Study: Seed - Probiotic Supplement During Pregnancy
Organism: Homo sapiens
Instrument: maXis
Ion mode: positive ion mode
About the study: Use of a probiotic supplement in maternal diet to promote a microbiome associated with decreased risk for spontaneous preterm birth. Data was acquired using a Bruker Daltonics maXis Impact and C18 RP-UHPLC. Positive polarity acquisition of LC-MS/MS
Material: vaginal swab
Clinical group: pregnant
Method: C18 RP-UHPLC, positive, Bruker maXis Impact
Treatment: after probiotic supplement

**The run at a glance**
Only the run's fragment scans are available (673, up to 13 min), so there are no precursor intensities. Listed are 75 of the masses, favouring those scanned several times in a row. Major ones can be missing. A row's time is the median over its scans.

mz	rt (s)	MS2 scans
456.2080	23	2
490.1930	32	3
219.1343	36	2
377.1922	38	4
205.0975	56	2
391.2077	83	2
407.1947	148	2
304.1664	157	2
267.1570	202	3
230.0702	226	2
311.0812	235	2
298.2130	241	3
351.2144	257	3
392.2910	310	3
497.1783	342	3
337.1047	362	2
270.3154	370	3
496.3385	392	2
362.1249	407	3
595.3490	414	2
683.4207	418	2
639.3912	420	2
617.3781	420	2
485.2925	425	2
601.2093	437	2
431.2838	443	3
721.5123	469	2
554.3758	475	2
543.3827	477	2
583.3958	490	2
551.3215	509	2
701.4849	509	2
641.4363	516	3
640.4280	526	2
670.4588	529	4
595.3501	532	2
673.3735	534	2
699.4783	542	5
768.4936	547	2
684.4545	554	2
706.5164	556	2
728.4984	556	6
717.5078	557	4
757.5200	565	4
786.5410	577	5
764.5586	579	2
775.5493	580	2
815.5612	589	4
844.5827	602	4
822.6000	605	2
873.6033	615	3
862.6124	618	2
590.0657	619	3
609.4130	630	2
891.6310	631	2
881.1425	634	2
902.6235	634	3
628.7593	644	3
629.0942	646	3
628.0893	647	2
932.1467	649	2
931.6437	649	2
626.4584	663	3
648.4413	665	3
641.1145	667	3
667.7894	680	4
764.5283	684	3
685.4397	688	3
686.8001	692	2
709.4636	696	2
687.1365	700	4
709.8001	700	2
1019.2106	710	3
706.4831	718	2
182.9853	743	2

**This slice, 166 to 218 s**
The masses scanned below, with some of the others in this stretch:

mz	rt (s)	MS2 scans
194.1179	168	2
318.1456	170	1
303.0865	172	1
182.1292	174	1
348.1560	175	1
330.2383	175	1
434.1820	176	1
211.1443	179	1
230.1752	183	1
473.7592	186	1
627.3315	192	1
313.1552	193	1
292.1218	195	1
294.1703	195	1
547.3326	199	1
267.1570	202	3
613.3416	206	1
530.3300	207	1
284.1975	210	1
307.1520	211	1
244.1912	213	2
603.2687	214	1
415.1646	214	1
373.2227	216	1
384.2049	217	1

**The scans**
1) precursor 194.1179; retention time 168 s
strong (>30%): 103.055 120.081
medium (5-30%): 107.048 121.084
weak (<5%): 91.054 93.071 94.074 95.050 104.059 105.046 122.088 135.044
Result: [M+H]+ of C11H15NO2; best candidate, uncertain: Ethyl L-phenylalanate, CCOC(=O)C(N)Cc1ccccc1.
Candidates for C11H15NO2 [M+H]+, with the chance of each: 63% Ethyl L-phenylalanate, CCOC(=O)C(N)Cc1ccccc1 | 37% not listed
Peak assignments: 93.071 = C7H9+ | 103.055 = C8H7+ | 107.048 = C7H7O+ | 120.081 = C8H10N+ | 135.044 = C8H7O2+

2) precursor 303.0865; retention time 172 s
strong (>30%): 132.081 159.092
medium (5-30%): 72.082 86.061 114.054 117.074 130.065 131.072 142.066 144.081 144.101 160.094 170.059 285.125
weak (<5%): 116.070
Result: Small ions: 86.061 C4H8NO+, 72.082 C4H10N+.

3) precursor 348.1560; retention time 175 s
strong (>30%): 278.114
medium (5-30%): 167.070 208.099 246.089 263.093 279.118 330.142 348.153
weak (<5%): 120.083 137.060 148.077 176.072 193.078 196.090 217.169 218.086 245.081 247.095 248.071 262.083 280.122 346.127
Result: Tentative composition C17H22N3O5+.
Peak assignments: 167.070 = C9H11O3+ | 176.072 = C10H10NO2+ | 208.099 = C11H14NO3+ | 246.089 = C12H12N3O3+ | 263.093 = C14H15O5+ | 278.114 = C13H16N3O4+ | 330.142 = C17H20N3O4+ | 348.153 = C17H22N3O5+ (precursor)

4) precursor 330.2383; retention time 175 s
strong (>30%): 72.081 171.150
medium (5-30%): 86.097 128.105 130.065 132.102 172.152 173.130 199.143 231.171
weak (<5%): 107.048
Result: Likely formula C16H31N3O4 ([M+H]+, ion C16H32N3O4+).
Candidates for C16H31N3O4 [M+H]+, with the chance of each: 29% Val-Val-Leu, CC(C)CC(NC(=O)C(NC(=O)C(N)C(C)C)C(C)C)C(=O)O | 18% Val-Val-Ile, CCC(C)C(NC(=O)C(NC(=O)C(N)C(C)C)C(C)C)C(=O)O | 53% not listed
Peak assignments: 72.081 = C4H10N+ | 86.097 = C5H12N+ | 130.065 = C9H8N+ | 132.102 = C6H14NO2+ | 171.150 = C9H19N2O+ | 173.130 = C8H17N2O2+ | 199.143 = C10H19N2O2+ | 231.171 = C11H23N2O3+

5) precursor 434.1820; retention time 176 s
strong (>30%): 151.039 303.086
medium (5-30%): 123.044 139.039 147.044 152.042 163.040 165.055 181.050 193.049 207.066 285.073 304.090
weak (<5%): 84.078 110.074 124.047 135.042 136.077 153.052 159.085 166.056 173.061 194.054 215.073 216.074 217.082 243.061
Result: Tentative composition C22H28NO8+.
Peak assignments: 123.044 = C7H7O2+ | 139.039 = C7H7O3+ | 147.044 = C9H7O2+ | 151.039 = C8H7O3+ | 163.040 = C9H7O3+ | 165.055 = C9H9O3+ | 173.061 = C11H9O2+ | 181.050 = C9H9O4+ | 193.049 = C10H9O4+ | 207.066 = C11H11O4+ | 285.073 = C16H13O5+ | 303.086 = C16H15O6+

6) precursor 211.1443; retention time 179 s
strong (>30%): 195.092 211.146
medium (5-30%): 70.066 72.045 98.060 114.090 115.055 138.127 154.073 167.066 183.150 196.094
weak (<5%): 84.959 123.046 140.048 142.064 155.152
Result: Composition C11H19N2O2+; not identified further.

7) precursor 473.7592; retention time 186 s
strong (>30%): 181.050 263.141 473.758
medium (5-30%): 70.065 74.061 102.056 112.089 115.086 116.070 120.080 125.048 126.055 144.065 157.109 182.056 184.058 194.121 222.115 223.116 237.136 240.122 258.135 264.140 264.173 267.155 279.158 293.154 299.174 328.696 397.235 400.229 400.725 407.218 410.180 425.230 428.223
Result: Small ions: 116.070 C5H10NO2+, 115.086 C5H11N2O+, 102.056 C4H8NO2+, 74.061 C3H8NO+, 70.065 C4H8N+. Commonly read as 70.065 (proline immonium), though other structures fit.

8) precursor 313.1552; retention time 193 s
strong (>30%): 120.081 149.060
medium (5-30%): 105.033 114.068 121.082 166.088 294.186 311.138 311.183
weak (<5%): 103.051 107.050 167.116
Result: [M+H]+ of C18H20N2O3; a weak lead is Phe-Phe, NC(Cc1ccccc1)C(=O)NC(Cc1ccccc1)C(=O)O or something close to it. Likely class: Carboxylic acids and derivatives.
Peak assignments: 103.051 = C3H7N2O2+ | 105.033 = C7H5O+ | 107.050 = C7H7O+ | 120.081 = C8H10N+ | 149.060 = C9H9O2+ | 166.088 = C9H12NO2+

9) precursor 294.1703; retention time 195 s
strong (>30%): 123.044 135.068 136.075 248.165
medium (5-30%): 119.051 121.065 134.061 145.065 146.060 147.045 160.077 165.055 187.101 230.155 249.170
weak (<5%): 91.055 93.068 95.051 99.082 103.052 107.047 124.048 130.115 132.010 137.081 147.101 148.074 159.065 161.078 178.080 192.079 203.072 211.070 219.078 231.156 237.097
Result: Tentative composition C14H25NNaO4+. Another ion of the same compound would help confirm this.
Peak assignments: 95.051 = C6H7O+ | 99.082 = C6H11O+ | 119.051 = C8H7O+ | 121.065 = C8H9O+ | 123.044 = C7H7O2+ | 134.061 = C8H8NO+ | 145.065 = C10H9O+ | 147.045 = C9H7O2+ | 160.077 = C10H10NO+ | 248.165 = C13H23NNaO2+

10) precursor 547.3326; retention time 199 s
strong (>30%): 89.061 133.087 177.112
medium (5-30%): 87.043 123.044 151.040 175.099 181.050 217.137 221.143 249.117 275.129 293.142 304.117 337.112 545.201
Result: [M+H]+ of C24H50O13, probably dodecaethylene glycol, OCCOCCOCCOCCOCCOCCOCCOCCOCCOCCOCCOCCO.
Candidates for C24H50O13 [M+H]+, with the chance of each: 75% dodecaethylene glycol, OCCOCCOCCOCCOCCOCCOCCOCCOCCOCCOCCOCCO | 25% not listed
Peak assignments: 87.043 = C4H7O2+ | 89.061 = C4H9O2+ from *CCOCCO | 123.044 = C7H7O2+ | 133.087 = C6H13O3+ from *CCOCCOCCO | 151.040 = C8H7O3+ | 177.112 = C8H17O4+ from *CCOCCOCCOCCO | 181.050 = C9H9O4+ | 275.129 = C16H19O4+ | 293.142 = C16H21O5+

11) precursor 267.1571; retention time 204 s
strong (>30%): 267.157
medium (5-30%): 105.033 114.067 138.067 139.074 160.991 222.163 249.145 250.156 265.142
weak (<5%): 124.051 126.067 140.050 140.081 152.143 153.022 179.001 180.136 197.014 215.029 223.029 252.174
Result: [M+Na]+ of C13H24O4; a weak lead is Brassylic acid, O=C(O)CCCCCCCCCCCC(=O)O or something close to it. This scan alone may not settle the call.
Candidates for C13H24O4 [M+Na]+, with the chance of each: 36% Brassylic acid, O=C(O)CCCCCCCCCCCC(=O)O | 3% 7-Megastigmene-3,5,6,9-tetraol, CC(O)C=CC1(O)C(C)(C)CC(O)CC1(C)O | 61% not listed
Peak assignments: 105.033 = C7H5O+ | 249.145 = C13H22NaO3+ | 267.157 = C13H24NaO4+ (precursor)

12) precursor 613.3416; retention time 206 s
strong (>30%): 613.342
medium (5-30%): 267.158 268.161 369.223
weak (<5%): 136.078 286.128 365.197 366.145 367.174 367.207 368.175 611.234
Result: Composition C26H54NaO14+; not identified further. Another ion of the same compound would help confirm this.

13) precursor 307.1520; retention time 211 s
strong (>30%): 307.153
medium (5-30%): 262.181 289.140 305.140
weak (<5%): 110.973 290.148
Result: Tentative composition C15H24NaO5+.

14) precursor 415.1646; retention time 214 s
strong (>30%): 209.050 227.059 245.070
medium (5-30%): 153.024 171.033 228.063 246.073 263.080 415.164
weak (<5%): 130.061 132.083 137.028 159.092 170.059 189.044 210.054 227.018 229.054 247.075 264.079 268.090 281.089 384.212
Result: Probably not a sample metabolite as such: calcium adduct ion, CaC18H31O8+. This scan alone may not settle the call.

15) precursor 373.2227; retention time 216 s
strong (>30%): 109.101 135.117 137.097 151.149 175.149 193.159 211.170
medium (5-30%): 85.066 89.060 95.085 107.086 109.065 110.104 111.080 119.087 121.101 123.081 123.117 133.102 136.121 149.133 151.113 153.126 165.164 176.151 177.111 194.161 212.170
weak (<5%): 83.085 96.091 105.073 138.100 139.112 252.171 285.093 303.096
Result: Likely formula C19H32O7 ([M+H]+, ion C19H33O7+).
Candidates for C19H32O7 [M+H]+, with the chance of each: 12% CC1=CC(=O)CC(C)(C)C1CCC(C)OC1OC(CO)C(O)C(O)C1O | 88% not listed
Peak assignments: 83.085 = C6H11+ | 85.066 = C5H9O+ | 89.060 = C4H9O2+ | 95.085 = C7H11+ | 107.086 = C8H11+ | 109.065 = C7H9O+ | 109.101 = C8H13+ | 111.080 = C7H11O+ | 119.087 = C9H11+ | 121.101 = C9H13+ | 123.081 = C8H11O+ | 123.117 = C9H15+ | 133.102 = C10H13+ | 135.117 = C10H15+ | 137.097 = C9H13O+ | 139.112 = C9H15O+ | 149.133 = C11H17+ | 151.113 = C10H15O+ | 151.149 = C11H19+ | 153.126 = C10H17O+ | 165.164 = C12H21+ | 175.149 = C13H19+ | 177.111 = C8H17O4+ | 193.159 = C13H21O+ | 211.170 = C13H23O2+

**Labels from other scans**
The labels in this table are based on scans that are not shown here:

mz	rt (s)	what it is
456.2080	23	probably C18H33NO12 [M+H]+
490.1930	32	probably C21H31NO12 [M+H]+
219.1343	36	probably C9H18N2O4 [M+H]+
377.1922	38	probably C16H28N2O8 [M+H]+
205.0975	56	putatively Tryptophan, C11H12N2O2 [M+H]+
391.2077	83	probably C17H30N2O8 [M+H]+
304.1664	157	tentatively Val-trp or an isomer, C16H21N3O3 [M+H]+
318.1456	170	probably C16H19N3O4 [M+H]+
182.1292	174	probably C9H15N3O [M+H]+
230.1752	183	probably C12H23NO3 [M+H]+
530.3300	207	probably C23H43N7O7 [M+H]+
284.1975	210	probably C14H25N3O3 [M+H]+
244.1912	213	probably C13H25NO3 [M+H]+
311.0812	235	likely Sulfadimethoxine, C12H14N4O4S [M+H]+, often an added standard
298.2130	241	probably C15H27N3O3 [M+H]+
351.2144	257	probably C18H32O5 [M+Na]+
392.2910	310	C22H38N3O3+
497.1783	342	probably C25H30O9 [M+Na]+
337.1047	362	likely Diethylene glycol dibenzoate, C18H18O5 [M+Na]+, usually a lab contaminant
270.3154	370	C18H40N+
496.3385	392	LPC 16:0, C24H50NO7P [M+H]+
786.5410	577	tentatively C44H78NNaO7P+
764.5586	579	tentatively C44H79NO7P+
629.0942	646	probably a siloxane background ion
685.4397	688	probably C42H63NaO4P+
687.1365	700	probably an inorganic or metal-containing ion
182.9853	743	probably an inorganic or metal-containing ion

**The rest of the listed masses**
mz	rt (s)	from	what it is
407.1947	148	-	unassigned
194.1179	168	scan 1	tentatively Ethyl L-phenylalanate, C11H15NO2 [M+H]+
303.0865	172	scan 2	unassigned
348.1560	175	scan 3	tentatively C17H22N3O5+
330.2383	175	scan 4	probably C16H31N3O4 [M+H]+
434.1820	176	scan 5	tentatively C22H28NO8+
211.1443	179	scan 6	probably C11H19N2O2+
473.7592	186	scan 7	unassigned
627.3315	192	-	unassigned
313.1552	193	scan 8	tentatively Phe-Phe or an isomer, C18H20N2O3 [M+H]+
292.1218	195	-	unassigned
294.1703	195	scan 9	tentatively C14H25NNaO4+
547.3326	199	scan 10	likely dodecaethylene glycol, C24H50O13 [M+H]+, usually a lab contaminant
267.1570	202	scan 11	tentatively Brassylic acid or an isomer, C13H24O4 [M+Na]+, usually a lab contaminant
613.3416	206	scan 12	probably C26H54NaO14+
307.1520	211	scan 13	tentatively C15H24NaO5+
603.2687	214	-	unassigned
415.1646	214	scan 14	probably a calcium adduct ion
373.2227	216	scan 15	probably C19H32O7 [M+H]+
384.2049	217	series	likely an ethoxylated polymer, one of a series with steps of C2H4O
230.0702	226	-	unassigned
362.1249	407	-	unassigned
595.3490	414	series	likely an ethoxylated polymer, one of a series with steps of C2H4O
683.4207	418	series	likely an ethoxylated polymer, one of a series with steps of C2H4O
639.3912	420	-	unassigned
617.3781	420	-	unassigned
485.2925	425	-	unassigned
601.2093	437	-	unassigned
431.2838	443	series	likely an ethoxylated polymer, one of a series with steps of C2H4O
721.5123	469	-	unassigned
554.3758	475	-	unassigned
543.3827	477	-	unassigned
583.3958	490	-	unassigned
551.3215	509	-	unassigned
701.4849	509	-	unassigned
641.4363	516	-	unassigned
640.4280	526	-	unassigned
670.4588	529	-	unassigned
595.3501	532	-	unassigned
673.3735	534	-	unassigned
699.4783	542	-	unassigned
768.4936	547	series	likely an ethoxylated polymer, one of a series with steps of C2H4O
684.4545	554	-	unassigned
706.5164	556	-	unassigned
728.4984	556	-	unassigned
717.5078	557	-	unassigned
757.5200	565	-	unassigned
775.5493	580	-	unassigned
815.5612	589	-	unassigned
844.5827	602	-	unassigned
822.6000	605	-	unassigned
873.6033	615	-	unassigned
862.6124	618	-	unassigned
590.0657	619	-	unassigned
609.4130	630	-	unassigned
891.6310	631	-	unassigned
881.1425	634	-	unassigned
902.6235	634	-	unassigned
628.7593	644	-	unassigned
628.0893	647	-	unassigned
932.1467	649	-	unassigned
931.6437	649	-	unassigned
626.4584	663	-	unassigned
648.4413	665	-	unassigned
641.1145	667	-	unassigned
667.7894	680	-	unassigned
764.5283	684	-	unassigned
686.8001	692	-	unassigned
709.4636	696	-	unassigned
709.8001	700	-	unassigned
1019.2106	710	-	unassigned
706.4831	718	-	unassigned